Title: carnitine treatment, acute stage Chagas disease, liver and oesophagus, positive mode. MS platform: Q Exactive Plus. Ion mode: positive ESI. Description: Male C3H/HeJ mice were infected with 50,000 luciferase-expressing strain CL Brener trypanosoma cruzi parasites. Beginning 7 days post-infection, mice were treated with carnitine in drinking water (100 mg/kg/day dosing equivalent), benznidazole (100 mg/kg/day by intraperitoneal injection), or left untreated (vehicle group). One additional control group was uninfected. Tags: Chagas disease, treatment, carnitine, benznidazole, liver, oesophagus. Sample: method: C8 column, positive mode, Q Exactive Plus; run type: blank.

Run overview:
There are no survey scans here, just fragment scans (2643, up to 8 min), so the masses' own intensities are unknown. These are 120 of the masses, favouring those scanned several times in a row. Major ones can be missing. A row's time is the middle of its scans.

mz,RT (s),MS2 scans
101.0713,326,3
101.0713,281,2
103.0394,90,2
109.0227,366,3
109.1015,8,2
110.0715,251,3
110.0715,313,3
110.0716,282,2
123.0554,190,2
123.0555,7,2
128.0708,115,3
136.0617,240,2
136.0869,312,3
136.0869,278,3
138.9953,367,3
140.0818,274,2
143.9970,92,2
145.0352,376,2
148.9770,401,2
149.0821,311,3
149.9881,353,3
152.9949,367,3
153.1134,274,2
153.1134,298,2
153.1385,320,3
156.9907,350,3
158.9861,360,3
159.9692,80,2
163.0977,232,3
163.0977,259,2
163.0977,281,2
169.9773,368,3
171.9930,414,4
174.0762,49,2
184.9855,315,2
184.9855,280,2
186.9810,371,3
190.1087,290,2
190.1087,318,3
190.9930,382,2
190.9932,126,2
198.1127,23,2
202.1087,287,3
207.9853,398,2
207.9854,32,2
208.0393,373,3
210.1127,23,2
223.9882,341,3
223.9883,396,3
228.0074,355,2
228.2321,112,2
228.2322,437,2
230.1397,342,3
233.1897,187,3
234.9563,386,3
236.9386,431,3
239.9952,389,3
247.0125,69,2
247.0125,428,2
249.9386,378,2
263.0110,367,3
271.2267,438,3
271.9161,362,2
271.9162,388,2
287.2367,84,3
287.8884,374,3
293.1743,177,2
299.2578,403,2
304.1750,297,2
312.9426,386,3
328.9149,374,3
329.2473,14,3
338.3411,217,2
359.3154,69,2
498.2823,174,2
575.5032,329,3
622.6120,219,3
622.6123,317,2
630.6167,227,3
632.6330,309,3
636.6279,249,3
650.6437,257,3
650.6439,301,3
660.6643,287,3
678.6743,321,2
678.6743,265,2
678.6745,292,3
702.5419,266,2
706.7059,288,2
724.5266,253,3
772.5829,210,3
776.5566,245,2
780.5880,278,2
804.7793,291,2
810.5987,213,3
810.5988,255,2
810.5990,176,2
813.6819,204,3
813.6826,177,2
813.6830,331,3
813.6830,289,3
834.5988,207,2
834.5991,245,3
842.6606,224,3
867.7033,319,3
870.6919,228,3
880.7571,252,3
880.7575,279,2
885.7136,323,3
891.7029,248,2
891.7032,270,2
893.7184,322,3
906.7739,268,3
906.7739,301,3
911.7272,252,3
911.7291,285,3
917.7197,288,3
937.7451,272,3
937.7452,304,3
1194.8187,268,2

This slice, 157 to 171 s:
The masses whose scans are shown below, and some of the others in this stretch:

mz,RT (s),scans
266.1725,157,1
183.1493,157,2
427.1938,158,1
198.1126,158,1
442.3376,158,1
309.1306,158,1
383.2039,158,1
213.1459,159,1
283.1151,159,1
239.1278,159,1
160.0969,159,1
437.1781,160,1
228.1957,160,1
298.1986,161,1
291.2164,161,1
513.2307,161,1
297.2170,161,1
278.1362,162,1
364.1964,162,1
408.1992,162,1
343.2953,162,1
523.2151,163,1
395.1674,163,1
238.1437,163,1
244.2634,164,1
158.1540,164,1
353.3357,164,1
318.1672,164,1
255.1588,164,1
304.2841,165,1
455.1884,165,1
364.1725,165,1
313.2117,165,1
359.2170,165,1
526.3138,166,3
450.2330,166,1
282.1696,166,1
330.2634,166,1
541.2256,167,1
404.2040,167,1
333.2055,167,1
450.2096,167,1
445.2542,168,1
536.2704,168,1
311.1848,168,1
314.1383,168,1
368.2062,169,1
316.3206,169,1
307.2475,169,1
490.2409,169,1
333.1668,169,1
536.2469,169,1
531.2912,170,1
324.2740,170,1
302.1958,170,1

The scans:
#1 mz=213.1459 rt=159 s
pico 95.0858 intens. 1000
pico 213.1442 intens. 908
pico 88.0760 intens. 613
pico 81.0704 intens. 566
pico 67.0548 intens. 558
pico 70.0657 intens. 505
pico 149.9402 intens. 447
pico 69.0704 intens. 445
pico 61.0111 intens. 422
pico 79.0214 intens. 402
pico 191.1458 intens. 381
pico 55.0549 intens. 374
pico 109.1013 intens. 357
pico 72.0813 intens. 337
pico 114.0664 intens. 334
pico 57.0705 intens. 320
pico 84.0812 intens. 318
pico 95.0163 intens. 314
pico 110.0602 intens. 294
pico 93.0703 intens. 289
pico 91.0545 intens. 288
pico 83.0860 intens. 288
Formula candidates: C8H17N6O+ 0.59. If right, neutral C8H16N6O, [M+H]+. If C8H17N6O+: assigned ions: 114.0664 C4H8N3O+, 88.0760 C4H10NO+, 84.0812 C5H10N+, 72.0813 C4H10N+, 70.0657 C4H8N+, 57.0705 C4H9+, 55.0549 C4H7+.

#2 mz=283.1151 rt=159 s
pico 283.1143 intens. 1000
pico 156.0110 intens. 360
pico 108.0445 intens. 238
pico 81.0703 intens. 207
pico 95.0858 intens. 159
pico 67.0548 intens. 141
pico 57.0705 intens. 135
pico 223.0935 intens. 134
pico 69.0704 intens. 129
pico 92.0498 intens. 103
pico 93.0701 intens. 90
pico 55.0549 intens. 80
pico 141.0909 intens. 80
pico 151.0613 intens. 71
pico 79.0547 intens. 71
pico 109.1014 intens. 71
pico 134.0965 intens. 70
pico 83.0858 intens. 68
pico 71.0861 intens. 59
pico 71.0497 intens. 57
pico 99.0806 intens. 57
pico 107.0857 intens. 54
Best ion formula, uncertain: C12H20NaO6+. Another ion of the same compound would help confirm this. Confidence 0.63.
Peak assignments:
  m/z 283.1143 precursor
  m/z 223.0935 C10H16NaO4+
  m/z 151.0613 C5H11O5+
  m/z 141.0909 C8H13O2+
  m/z 109.1014 C8H13+
  m/z 107.0857 C8H11+
  m/z 99.0806 C6H11O+
  m/z 95.0858 C7H11+
  m/z 93.0701 C7H9+
  m/z 83.0858 C6H11+
  m/z 81.0703 C6H9+
  m/z 79.0547 C6H7+
  m/z 71.0861 C5H11+
  m/z 71.0497 C4H7O+
  m/z 69.0704 C5H9+
  m/z 67.0548 C5H7+
  m/z 57.0705 C4H9+
  m/z 55.0549 C4H7+

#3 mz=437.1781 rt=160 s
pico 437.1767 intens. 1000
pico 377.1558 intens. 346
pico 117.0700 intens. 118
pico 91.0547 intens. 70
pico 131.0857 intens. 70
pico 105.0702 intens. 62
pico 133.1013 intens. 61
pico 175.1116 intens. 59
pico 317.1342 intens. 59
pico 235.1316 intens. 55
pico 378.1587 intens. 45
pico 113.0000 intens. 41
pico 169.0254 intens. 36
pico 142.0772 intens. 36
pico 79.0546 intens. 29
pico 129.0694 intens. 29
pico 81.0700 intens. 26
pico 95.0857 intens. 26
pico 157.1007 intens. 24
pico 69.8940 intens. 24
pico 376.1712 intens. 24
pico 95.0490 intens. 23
Ion C20H30NaO9+, likely [M+Na]+ of C20H30O9; structure open. Confidence 0.96.
Peak assignments:
  m/z 437.1767 precursor
  m/z 235.1316 C12H20NaO3+
  m/z 175.1116 C12H15O+
  m/z 169.0254 C9H6NaO2+
  m/z 157.1007 C12H13+
  m/z 142.0772 C11H10+•
  m/z 133.1013 C10H13+
  m/z 131.0857 C10H11+
  m/z 129.0694 C10H9+
  m/z 117.0700 C9H9+
  m/z 105.0702 C8H9+
  m/z 95.0857 C7H11+
  m/z 95.0490 C6H7O+
  m/z 91.0547 C7H7+
  m/z 81.0700 C6H9+
  m/z 79.0546 C6H7+

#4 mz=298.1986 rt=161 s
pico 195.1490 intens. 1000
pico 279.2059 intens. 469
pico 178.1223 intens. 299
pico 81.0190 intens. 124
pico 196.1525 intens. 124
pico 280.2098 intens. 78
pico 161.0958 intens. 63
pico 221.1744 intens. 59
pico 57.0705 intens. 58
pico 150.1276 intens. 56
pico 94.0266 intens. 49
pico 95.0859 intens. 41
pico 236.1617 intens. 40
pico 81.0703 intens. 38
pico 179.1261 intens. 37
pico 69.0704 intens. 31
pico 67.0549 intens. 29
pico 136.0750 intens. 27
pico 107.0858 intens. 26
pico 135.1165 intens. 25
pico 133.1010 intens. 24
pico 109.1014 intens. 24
Best ion formula, uncertain: C14H29NNaO4+. Another ion of the same compound would help confirm this. Some main peaks are unassigned, so the spectrum may be mixed.

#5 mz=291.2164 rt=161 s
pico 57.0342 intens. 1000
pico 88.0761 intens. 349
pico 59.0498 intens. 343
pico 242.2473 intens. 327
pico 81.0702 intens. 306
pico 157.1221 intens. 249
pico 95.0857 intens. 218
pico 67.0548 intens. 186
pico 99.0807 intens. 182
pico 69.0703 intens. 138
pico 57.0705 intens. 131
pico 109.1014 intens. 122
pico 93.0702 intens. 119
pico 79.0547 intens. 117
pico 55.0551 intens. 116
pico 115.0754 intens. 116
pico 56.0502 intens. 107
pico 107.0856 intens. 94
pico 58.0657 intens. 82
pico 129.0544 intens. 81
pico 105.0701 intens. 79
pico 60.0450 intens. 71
A weak lead: MG 12:0;O, C15H30O5, [M+H]+. Confidence 0.58.
Peak assignments:
  m/z 157.1221 C9H17O2+
  m/z 129.0544 C6H9O3+
  m/z 115.0754 C6H11O2+
  m/z 109.1014 C8H13+
  m/z 107.0856 C8H11+
  m/z 105.0701 C8H9+
  m/z 99.0807 C6H11O+
  m/z 95.0857 C7H11+
  m/z 93.0702 C7H9+
  m/z 81.0702 C6H9+
  m/z 79.0547 C6H7+
  m/z 69.0703 C5H9+
  m/z 67.0548 C5H7+
  m/z 59.0498 C3H7O+
  m/z 57.0705 C4H9+
  m/z 57.0342 C3H5O+
  m/z 55.0551 C4H7+

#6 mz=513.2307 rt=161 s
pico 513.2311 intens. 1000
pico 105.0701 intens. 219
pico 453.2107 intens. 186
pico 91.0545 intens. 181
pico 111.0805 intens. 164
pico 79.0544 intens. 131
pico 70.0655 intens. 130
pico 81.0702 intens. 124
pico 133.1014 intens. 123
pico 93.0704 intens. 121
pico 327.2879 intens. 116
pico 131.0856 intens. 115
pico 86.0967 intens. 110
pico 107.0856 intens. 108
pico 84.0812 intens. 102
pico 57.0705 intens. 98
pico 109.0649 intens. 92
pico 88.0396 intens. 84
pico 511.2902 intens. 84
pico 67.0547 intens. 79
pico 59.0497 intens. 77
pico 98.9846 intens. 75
Precursor loses C2H4O2 to 453.2107. Low-mass fragments fit 133.1014 C10H13+, 131.0856 C10H11+, 111.0805 C7H11O+, 109.0649 C7H9O+, 107.0856 C8H11+, 105.0701 C8H9+, 93.0704 C7H9+, 91.0545 C7H7+, 88.0396 C3H6NO2+, 86.0967 C5H12N+, 84.0812 C5H10N+, 81.0702 C6H9+, 79.0544 C6H7+, 70.0655 C4H8N+, 67.0547 C5H7+, 59.0497 C3H7O+, 57.0705 C4H9+. Commonly read as 91.0545 (benzyl or tropylium), 84.0812 (lysine or pipecolate immonium), 70.0655 (proline immonium), though other structures fit.

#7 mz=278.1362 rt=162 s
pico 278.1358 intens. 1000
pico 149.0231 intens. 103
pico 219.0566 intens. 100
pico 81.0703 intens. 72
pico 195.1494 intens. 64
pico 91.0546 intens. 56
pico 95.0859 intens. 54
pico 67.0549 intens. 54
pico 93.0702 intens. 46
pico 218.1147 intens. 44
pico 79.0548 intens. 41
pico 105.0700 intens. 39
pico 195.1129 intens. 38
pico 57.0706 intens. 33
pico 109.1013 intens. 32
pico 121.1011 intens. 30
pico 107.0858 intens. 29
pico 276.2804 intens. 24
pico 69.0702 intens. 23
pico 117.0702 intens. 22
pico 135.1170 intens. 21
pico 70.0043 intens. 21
Precursor loses C2H4O2 to 218.1147. Low-mass fragments fit 135.1170 C10H15+, 121.1011 C9H13+, 109.1013 C8H13+, 107.0858 C8H11+, 105.0700 C8H9+, 95.0859 C7H11+, 93.0702 C7H9+, 91.0546 C7H7+, 81.0703 C6H9+, 79.0548 C6H7+, 69.0702 C5H9+, 67.0549 C5H7+, 57.0706 C4H9+. Commonly read as 91.0546 (benzyl or tropylium), though other structures fit.

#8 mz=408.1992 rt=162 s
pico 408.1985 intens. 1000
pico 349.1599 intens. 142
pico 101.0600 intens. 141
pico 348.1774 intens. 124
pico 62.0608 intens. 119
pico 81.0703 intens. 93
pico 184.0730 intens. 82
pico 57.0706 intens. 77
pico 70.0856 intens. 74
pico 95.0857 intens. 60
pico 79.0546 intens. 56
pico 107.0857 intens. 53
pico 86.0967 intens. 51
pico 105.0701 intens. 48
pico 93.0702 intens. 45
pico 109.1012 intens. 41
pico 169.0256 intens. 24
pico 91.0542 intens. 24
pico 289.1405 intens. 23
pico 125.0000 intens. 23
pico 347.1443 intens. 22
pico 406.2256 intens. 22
Low-mass fragments fit 109.1012 C8H13+, 107.0857 C8H11+, 105.0701 C8H9+, 101.0600 C5H9O2+, 95.0857 C7H11+, 93.0702 C7H9+, 91.0542 C7H7+, 86.0967 C5H12N+, 81.0703 C6H9+, 79.0546 C6H7+, 62.0608 C2H8NO+, 57.0706 C4H9+. Commonly read as 91.0542 (benzyl or tropylium), though other structures fit.

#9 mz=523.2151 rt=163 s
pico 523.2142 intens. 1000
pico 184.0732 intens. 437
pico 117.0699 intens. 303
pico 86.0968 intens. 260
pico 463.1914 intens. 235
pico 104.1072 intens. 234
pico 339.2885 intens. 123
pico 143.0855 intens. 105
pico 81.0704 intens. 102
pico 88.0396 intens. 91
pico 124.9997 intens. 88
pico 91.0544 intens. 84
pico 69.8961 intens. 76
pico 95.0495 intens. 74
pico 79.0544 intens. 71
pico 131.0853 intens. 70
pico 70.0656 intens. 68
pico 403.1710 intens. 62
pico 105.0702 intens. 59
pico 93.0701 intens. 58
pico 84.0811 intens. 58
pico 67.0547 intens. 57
Low-mass fragments fit 143.0855 C11H11+, 131.0853 C10H11+, 117.0699 C9H9+, 105.0702 C8H9+, 104.1072 C5H14NO+, 95.0495 C6H7O+, 93.0701 C7H9+, 91.0544 C7H7+, 88.0396 C3H6NO2+, 86.0968 C5H12N+, 84.0811 C5H10N+, 81.0704 C6H9+, 79.0544 C6H7+, 70.0656 C4H8N+, 67.0547 C5H7+. Commonly read as 104.1072 (choline), 91.0544 (benzyl or tropylium), 70.0656 (proline immonium), though other structures fit. Formula candidates: C21H35N2O13+ 0.18.

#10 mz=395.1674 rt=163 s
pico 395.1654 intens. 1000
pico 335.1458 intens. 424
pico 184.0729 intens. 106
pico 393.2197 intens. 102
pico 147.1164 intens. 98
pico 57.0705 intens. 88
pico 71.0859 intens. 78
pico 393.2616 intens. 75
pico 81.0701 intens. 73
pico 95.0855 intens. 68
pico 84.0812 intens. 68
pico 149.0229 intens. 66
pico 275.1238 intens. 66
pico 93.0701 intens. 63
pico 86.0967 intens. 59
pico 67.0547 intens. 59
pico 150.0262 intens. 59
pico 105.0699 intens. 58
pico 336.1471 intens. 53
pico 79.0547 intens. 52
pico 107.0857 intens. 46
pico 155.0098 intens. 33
Low-mass fragments fit 107.0857 C8H11+, 105.0699 C8H9+, 95.0855 C7H11+, 93.0701 C7H9+, 86.0967 C5H12N+, 84.0812 C5H10N+, 81.0701 C6H9+, 79.0547 C6H7+, 71.0859 C5H11+, 67.0547 C5H7+, 57.0705 C4H9+. Commonly read as 84.0812 (lysine or pipecolate immonium), though other structures fit.

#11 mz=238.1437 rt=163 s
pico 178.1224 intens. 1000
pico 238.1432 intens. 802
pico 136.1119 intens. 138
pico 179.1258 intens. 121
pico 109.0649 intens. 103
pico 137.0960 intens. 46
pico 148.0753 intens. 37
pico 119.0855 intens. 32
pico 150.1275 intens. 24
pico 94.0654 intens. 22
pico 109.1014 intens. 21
Ion C13H20NO3+, likely [M+H]+ of C13H19NO3; structure open. Confidence 0.87.
Peak assignments:
  m/z 238.1432 precursor
  m/z 178.1224 C11H16NO+
  m/z 137.0960 C9H13O+
  m/z 136.1119 C9H14N+
  m/z 109.0649 C7H9O+

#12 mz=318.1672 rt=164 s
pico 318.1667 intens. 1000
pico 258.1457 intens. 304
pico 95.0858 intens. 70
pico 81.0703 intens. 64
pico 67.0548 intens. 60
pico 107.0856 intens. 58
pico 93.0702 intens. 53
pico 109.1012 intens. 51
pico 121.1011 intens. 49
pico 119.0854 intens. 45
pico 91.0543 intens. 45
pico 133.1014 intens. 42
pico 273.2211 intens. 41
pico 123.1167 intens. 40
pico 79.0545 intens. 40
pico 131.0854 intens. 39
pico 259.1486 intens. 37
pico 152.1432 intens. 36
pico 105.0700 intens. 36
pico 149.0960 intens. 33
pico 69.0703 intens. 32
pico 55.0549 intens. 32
Ion C16H25NNaO4+, likely [M+Na]+ of C16H25NO4; structure open. Confidence 0.85.
Peak assignments:
  m/z 318.1667 precursor
  m/z 152.1432 C10H18N+
  m/z 149.0960 C10H13O+
  m/z 133.1014 C10H13+
  m/z 131.0854 C10H11+
  m/z 123.1167 C9H15+
  m/z 121.1011 C9H13+
  m/z 119.0854 C9H11+
  m/z 109.1012 C8H13+
  m/z 107.0856 C8H11+
  m/z 105.0700 C8H9+
  m/z 95.0858 C7H11+
  m/z 93.0702 C7H9+
  m/z 91.0543 C7H7+
  m/z 81.0703 C6H9+
  m/z 79.0545 C6H7+
  m/z 69.0703 C5H9+
  m/z 67.0548 C5H7+
  m/z 55.0549 C4H7+

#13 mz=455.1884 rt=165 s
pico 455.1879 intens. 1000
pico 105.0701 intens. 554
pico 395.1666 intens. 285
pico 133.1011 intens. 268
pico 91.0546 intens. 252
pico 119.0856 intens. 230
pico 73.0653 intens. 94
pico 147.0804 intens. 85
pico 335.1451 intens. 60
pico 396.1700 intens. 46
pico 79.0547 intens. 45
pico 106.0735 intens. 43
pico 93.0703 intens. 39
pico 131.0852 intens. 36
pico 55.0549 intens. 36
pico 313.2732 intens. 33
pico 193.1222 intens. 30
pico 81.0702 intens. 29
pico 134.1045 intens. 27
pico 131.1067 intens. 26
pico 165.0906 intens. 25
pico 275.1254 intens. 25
Ion C20H32NaO10+, likely [M+Na]+ of C20H32O10; structure open. Confidence 0.81.
Peak assignments:
  m/z 455.1879 precursor
  m/z 275.1254 C14H20NaO4+
  m/z 193.1222 C12H17O2+
  m/z 165.0906 C10H13O2+
  m/z 147.0804 C10H11O+
  m/z 133.1011 C10H13+
  m/z 131.1067 C7H15O2+
  m/z 131.0852 C10H11+
  m/z 119.0856 C9H11+
  m/z 105.0701 C8H9+
  m/z 93.0703 C7H9+
  m/z 91.0546 C7H7+
  m/z 81.0702 C6H9+
  m/z 79.0547 C6H7+
  m/z 73.0653 C4H9O+
  m/z 55.0549 C4H7+

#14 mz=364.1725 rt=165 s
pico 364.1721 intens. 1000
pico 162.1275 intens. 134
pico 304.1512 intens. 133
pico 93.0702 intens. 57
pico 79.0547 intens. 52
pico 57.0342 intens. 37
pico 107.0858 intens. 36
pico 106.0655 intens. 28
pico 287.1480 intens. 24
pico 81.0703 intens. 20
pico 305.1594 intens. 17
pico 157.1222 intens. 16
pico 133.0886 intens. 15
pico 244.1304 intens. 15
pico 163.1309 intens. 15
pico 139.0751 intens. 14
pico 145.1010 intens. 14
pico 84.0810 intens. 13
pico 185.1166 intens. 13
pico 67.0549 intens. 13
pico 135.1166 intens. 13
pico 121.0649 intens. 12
Ion C17H27NNaO6+, likely [M+Na]+ of C17H27NO6; structure open. Confidence 0.73.
Peak assignments:
  m/z 364.1721 precursor
  m/z 305.1594 C15H24NNaO4+•
  m/z 287.1480 C12H24NaO6+
  m/z 244.1304 C13H19NNaO2+
  m/z 185.1166 C10H17O3+
  m/z 162.1275 C11H16N+
  m/z 157.1222 C9H17O2+
  m/z 145.1010 C11H13+
  m/z 139.0751 C8H11O2+
  m/z 135.1166 C10H15+
  m/z 133.0886 C9H11N+•
  m/z 121.0649 C8H9O+
  m/z 107.0858 C8H11+
  m/z 106.0655 C7H8N+
  m/z 93.0702 C7H9+
  m/z 84.0810 C5H10N+
  m/z 81.0703 C6H9+
  m/z 79.0547 C6H7+
  m/z 67.0549 C5H7+
  m/z 57.0342 C3H5O+

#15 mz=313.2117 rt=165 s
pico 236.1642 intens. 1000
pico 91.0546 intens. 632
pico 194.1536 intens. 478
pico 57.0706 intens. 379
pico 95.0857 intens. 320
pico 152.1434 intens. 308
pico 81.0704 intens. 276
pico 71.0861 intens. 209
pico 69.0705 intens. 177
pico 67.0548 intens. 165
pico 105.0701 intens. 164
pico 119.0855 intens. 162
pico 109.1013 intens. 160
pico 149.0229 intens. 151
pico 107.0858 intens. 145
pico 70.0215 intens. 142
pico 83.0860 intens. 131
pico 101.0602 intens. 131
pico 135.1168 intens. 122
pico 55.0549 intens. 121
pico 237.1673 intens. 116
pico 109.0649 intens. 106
Elutes with scan 12, and together they fit one molecule, C16H25NO4, as [M+Na]+ there and [M+NH4]+ here. That would make the ion C16H29N2O4+.
Peak assignments:
  m/z 236.1642 C14H22NO2+
  m/z 194.1536 C12H20NO+
  m/z 152.1434 C10H18N+
  m/z 149.0229 C8H5O3+
  m/z 135.1168 C10H15+
  m/z 119.0855 C9H11+
  m/z 109.1013 C8H13+
  m/z 109.0649 C7H9O+
  m/z 107.0858 C8H11+
  m/z 105.0701 C8H9+
  m/z 101.0602 C5H9O2+
  m/z 95.0857 C7H11+
  m/z 91.0546 C7H7+
  m/z 83.0860 C6H11+
  m/z 81.0704 C6H9+
  m/z 71.0861 C5H11+
  m/z 69.0705 C5H9+
  m/z 67.0548 C5H7+
  m/z 57.0706 C4H9+
  m/z 55.0549 C4H7+

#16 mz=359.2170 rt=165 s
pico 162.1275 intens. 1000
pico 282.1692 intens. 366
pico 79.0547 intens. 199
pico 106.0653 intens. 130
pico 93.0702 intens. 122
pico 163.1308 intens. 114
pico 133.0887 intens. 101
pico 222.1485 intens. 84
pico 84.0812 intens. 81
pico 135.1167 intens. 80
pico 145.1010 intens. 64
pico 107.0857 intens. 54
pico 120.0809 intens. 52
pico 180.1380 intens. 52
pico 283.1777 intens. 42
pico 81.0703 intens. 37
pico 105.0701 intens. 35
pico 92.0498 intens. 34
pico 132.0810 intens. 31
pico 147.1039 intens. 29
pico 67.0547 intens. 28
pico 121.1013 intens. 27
Comes out with scan 14, and together they fit one molecule, C17H27NO6, as [M+Na]+ there and [M+NH4]+ here. That would make the ion C17H31N2O6+.
Peak assignments:
  m/z 222.1485 C13H20NO2+
  m/z 180.1380 C11H18NO+
  m/z 162.1275 C11H16N+
  m/z 145.1010 C11H13+
  m/z 135.1167 C10H15+
  m/z 133.0887 C9H11N+•
  m/z 120.0809 C8H10N+
  m/z 107.0857 C8H11+
  m/z 106.0653 C7H8N+
  m/z 93.0702 C7H9+
  m/z 84.0812 C5H10N+
  m/z 79.0547 C6H7+

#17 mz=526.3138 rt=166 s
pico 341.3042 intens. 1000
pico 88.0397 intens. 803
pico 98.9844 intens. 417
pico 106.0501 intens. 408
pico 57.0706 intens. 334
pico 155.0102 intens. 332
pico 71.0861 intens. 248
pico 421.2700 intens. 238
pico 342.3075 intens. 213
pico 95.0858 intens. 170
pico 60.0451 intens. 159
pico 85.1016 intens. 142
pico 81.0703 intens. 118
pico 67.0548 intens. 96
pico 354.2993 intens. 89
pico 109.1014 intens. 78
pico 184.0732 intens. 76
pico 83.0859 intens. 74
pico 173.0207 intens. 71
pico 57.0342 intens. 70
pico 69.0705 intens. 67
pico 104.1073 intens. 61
Composition C24H49NO9P+; not identified further. Confidence 1.00. Class: Glycerophospholipids.
Peak assignments:
  m/z 184.0732 C5H15NO4P+
  m/z 173.0207 C3H10O6P+
  m/z 155.0102 C3H8O5P+
  m/z 109.1014 C8H13+
  m/z 106.0501 C3H8NO3+
  m/z 104.1073 C5H14NO+
  m/z 98.9844 H4O4P+
  m/z 95.0858 C7H11+
  m/z 88.0397 C3H6NO2+
  m/z 85.1016 C6H13+
  m/z 83.0859 C6H11+
  m/z 81.0703 C6H9+
  m/z 71.0861 C5H11+
  m/z 69.0705 C5H9+
  m/z 67.0548 C5H7+
  m/z 60.0451 C2H6NO+
  m/z 57.0706 C4H9+
  m/z 57.0342 C3H5O+

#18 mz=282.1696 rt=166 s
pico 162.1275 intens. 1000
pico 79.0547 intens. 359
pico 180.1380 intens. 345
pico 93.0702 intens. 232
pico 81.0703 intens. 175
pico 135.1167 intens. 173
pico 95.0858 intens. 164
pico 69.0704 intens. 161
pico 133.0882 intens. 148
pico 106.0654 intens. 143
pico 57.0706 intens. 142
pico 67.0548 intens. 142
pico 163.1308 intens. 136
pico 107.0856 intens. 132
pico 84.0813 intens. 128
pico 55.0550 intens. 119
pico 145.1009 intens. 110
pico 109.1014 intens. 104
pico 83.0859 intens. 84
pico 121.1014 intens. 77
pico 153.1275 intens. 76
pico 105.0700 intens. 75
Ion C15H24NO4+, likely [M+H]+ of C15H23NO4; structure open. Confidence 0.82.
Peak assignments:
  m/z 180.1380 C11H18NO+
  m/z 162.1275 C11H16N+
  m/z 153.1275 C10H17O+
  m/z 145.1009 C11H13+
  m/z 135.1167 C10H15+
  m/z 121.1014 C9H13+
  m/z 109.1014 C8H13+
  m/z 107.0856 C8H11+
  m/z 106.0654 C7H8N+
  m/z 105.0700 C8H9+
  m/z 95.0858 C7H11+
  m/z 93.0702 C7H9+
  m/z 84.0813 C5H10N+
  m/z 83.0859 C6H11+
  m/z 81.0703 C6H9+
  m/z 79.0547 C6H7+
  m/z 69.0704 C5H9+
  m/z 67.0548 C5H7+
  m/z 57.0706 C4H9+
  m/z 55.0550 C4H7+

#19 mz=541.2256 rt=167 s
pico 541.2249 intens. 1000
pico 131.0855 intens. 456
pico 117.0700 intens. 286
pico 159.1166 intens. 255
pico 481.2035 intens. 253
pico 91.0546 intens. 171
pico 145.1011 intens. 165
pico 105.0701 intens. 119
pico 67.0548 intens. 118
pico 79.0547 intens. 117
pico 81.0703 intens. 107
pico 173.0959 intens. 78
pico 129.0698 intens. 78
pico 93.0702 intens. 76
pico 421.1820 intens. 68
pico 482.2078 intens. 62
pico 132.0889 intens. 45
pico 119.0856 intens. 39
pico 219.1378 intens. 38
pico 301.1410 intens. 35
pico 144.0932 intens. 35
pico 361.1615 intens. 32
Ion C24H38NaO12+, likely [M+Na]+ of C24H38O12; structure open. Confidence 0.72.
Chance of each structure for C24H38O12 [M+Na]+:
  (3,5,7,9,11-pentaacetyloxy-10-methylundecyl) acetate, CC(=O)OCCC(CC(CC(CC(OC(C)=O)C(C)COC(C)=O)OC(C)=O)OC(C)=O)OC(C)=O 13%
  CC(=O)OCCC(CC(CC(CC(CC(C)OC(C)=O)OC(C)=O)OC(C)=O)OC(C)=O)OC(C)=O (in silico) 9%
  other 78%
Peak assignments:
  m/z 541.2249 precursor
  m/z 481.2035 C22H34NaO10+
  m/z 361.1615 C18H26NaO6+
  m/z 301.1410 C16H22NaO4+
  m/z 219.1378 C14H19O2+
  m/z 173.0959 C12H13O+
  m/z 159.1166 C12H15+
  m/z 145.1011 C11H13+
  m/z 131.0855 C10H11+
  m/z 129.0698 C10H9+
  m/z 119.0856 C9H11+
  m/z 117.0700 C9H9+
  m/z 105.0701 C8H9+
  m/z 93.0702 C7H9+
  m/z 91.0546 C7H7+
  m/z 81.0703 C6H9+
  m/z 79.0547 C6H7+
  m/z 67.0548 C5H7+

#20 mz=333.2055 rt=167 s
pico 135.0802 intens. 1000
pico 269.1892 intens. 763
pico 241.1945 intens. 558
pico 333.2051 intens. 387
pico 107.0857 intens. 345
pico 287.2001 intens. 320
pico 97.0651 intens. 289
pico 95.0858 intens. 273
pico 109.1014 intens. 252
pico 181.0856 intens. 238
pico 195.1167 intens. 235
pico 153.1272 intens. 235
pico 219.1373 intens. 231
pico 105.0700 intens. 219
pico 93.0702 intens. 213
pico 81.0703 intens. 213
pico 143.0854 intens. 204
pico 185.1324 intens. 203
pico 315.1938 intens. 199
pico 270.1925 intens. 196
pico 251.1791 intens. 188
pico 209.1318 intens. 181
Ion C20H29O4+, likely [M+H]+ of C20H28O4; structure open. Confidence 0.84.
Peak assignments:
  m/z 333.2051 precursor
  m/z 287.2001 C19H27O2+
  m/z 251.1791 C19H23+
  m/z 241.1945 C18H25+
  m/z 185.1324 C14H17+
  m/z 181.0856 C10H13O3+
  m/z 153.1272 C10H17O+
  m/z 143.0854 C11H11+
  m/z 135.0802 C9H11O+
  m/z 109.1014 C8H13+
  m/z 107.0857 C8H11+
  m/z 105.0700 C8H9+
  m/z 97.0651 C6H9O+
  m/z 95.0858 C7H11+
  m/z 93.0702 C7H9+
  m/z 81.0703 C6H9+

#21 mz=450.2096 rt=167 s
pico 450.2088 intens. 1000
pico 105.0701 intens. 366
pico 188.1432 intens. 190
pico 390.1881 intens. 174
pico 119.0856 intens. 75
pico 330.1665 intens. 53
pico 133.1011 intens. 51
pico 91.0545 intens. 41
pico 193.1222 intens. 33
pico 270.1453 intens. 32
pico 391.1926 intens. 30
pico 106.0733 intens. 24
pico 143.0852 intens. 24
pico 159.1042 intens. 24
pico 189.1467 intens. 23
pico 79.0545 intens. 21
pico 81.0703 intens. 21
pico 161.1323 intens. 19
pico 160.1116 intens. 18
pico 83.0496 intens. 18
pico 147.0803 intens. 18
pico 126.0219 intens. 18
Low-mass fragments fit 161.1323 C12H17+, 143.0852 C11H11+, 133.1011 C10H13+, 119.0856 C9H11+, 105.0701 C8H9+, 91.0545 C7H7+, 83.0496 C5H7O+, 81.0703 C6H9+, 79.0545 C6H7+.

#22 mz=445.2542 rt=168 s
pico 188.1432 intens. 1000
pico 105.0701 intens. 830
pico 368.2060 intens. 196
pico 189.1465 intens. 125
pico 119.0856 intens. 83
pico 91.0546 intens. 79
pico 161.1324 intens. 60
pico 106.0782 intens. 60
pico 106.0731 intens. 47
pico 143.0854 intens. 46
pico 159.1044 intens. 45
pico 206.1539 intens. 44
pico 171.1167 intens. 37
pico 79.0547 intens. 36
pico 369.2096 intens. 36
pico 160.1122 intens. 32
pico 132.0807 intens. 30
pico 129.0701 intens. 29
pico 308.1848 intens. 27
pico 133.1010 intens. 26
Low-mass fragments fit 161.1324 C12H17+, 119.0856 C9H11+, 105.0701 C8H9+, 91.0546 C7H7+. Formula candidates: C21H37N2O8+ 0.31.

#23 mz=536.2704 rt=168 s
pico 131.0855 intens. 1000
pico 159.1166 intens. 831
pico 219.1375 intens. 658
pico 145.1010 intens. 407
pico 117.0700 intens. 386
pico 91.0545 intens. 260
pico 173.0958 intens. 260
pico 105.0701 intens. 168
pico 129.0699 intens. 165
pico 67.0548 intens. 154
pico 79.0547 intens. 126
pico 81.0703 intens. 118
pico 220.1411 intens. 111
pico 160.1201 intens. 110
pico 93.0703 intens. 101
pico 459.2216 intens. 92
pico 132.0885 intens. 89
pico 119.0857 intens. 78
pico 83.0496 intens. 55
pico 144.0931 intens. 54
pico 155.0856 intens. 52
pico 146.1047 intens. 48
Appears at about the same time as scan 19, and the two masses fit one molecule, C24H38O12, as [M+Na]+ there and [M+NH4]+ here. So this ion is probably C24H42NO12+.
Peak assignments:
  m/z 459.2216 C22H35O10+
  m/z 219.1375 C14H19O2+
  m/z 173.0958 C12H13O+
  m/z 159.1166 C12H15+
  m/z 155.0856 C12H11+
  m/z 145.1010 C11H13+
  m/z 131.0855 C10H11+
  m/z 129.0699 C10H9+
  m/z 119.0857 C9H11+
  m/z 117.0700 C9H9+
  m/z 105.0701 C8H9+
  m/z 93.0703 C7H9+
  m/z 91.0545 C7H7+
  m/z 83.0496 C5H7O+
  m/z 81.0703 C6H9+
  m/z 79.0547 C6H7+
  m/z 67.0548 C5H7+

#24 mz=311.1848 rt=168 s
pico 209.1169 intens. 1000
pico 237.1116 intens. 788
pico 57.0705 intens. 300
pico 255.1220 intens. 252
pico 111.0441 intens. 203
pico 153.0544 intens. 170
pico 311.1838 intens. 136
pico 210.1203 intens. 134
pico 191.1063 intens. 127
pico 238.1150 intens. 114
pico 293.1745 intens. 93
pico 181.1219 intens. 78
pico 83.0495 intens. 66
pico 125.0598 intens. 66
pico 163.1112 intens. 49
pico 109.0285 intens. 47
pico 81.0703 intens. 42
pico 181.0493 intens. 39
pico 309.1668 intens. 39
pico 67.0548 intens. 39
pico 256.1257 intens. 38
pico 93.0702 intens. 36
Ion C17H27O5+, likely [M+H]+ of C17H26O5; structure open. Confidence 0.89.
Peak assignments:
  m/z 311.1838 precursor
  m/z 293.1745 C17H25O4+
  m/z 237.1116 C13H17O4+
  m/z 209.1169 C12H17O3+
  m/z 191.1063 C12H15O2+
  m/z 181.1219 C11H17O2+
  m/z 163.1112 C11H15O+
  m/z 153.0544 C8H9O3+
  m/z 125.0598 C7H9O2+
  m/z 111.0441 C6H7O2+
  m/z 109.0285 C6H5O2+
  m/z 83.0495 C5H7O+
  m/z 81.0703 C6H9+
  m/z 57.0705 C4H9+

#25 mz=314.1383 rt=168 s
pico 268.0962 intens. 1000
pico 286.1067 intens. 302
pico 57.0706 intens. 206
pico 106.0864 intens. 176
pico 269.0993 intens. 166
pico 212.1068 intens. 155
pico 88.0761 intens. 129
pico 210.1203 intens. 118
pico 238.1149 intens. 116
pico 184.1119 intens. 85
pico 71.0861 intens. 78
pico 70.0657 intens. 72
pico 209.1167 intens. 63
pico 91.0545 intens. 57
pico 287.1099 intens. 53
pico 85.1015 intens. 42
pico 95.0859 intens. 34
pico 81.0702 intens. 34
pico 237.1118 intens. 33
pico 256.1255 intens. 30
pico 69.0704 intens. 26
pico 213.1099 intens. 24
Composition C18H20NO4+; not identified further.

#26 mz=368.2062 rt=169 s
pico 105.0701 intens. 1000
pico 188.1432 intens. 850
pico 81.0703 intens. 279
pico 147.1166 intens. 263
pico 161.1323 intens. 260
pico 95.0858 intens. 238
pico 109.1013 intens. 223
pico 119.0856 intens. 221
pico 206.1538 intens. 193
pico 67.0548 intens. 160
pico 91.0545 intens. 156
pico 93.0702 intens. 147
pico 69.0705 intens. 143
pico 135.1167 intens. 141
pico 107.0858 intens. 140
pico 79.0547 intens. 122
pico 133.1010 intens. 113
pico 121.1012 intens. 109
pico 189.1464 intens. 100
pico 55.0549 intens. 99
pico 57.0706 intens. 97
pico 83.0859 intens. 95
Best ion formula, uncertain: C19H30NO6+. Confidence 0.82.
Peak assignments:
  m/z 206.1538 C13H20NO+
  m/z 188.1432 C13H18N+
  m/z 161.1323 C12H17+
  m/z 147.1166 C11H15+
  m/z 135.1167 C10H15+
  m/z 133.1010 C10H13+
  m/z 121.1012 C9H13+
  m/z 119.0856 C9H11+
  m/z 109.1013 C8H13+
  m/z 107.0858 C8H11+
  m/z 105.0701 C8H9+
  m/z 95.0858 C7H11+
  m/z 93.0702 C7H9+
  m/z 91.0545 C7H7+
  m/z 83.0859 C6H11+
  m/z 81.0703 C6H9+
  m/z 79.0547 C6H7+
  m/z 69.0705 C5H9+
  m/z 67.0548 C5H7+
  m/z 57.0706 C4H9+
  m/z 55.0549 C4H7+

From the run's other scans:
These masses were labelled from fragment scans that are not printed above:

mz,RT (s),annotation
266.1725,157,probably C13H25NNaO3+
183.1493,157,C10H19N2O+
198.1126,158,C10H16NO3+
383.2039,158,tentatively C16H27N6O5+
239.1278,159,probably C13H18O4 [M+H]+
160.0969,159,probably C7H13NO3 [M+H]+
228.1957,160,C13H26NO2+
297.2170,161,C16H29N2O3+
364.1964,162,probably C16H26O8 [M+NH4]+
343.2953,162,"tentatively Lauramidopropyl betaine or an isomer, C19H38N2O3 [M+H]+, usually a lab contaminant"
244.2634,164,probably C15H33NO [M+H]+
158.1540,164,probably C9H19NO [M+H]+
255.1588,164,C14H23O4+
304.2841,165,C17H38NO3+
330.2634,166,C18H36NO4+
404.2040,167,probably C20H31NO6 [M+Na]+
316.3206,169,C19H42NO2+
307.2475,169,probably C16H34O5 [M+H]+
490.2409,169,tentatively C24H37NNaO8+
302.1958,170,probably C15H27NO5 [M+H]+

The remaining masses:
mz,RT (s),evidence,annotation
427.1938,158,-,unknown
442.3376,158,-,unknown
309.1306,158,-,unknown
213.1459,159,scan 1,unknown
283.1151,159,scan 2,tentatively C12H20NaO6+
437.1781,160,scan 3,probably C20H30O9 [M+Na]+
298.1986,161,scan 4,tentatively C14H29NNaO4+ (the spectrum may be mixed)
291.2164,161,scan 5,"tentatively MG 12:0;O, C15H30O5 [M+H]+"
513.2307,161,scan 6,unknown
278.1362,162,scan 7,unknown
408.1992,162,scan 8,unknown
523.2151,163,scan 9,unknown
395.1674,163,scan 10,unknown
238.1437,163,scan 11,probably C13H19NO3 [M+H]+
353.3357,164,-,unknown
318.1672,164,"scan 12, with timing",probably [M+Na]+ of the molecule that gives 313.2117 (C16H25NO4)
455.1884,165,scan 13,probably C20H32O10 [M+Na]+
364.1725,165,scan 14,probably C17H27NO6 [M+Na]+
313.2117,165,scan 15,probably C16H25NO4 [M+NH4]+
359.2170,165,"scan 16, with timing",probably [M+NH4]+ of the molecule that gives 364.1725 (C17H27NO6)
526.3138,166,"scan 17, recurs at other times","C24H49NO9P+ (perhaps background, or a peak's tail)"
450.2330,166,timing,probably [M+NH4]+ of the molecule that gives 455.1884 (C20H32O10)
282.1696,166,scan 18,probably C15H23NO4 [M+H]+
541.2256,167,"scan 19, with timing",probably [M+Na]+ of the molecule that gives 536.2704 (C24H38O12)
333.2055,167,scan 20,probably C20H28O4 [M+H]+
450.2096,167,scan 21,unknown
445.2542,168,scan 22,unknown
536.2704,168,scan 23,probably C24H38O12 [M+NH4]+
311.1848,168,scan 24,probably C17H26O5 [M+H]+
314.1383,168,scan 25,probably C18H20NO4+
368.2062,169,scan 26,tentatively C19H30NO6+
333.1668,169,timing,probably [M+Na]+ of the molecule that gives 311.1848 (C17H26O5)
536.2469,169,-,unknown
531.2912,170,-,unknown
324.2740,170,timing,probably [M+NH4]+ of the molecule that gives 307.2475 (C16H34O5)

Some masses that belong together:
- At 165 s, 2 masses probably come from one molecule, C20H32O10: 455.1884 [M+Na]+ and 450.2330 [M+NH4]+.
- At 165 s, 2 masses probably come from one molecule, C17H27NO6: 364.1725 [M+Na]+ and 359.2170 [M+NH4]+.
- At 165 s, 2 masses probably come from one molecule, C16H25NO4: 313.2117 [M+NH4]+ and 318.1672 [M+Na]+.
- At 168 s, 2 masses probably come from one molecule, C24H38O12: 536.2704 [M+NH4]+ and 541.2256 [M+Na]+.
- At 168 s, 2 masses probably come from one molecule, C17H26O5: 311.1848 [M+H]+ and 333.1668 [M+Na]+.
- At 169 s, 2 masses probably come from one molecule, C16H34O5: 307.2475 [M+H]+ and 324.2740 [M+NH4]+.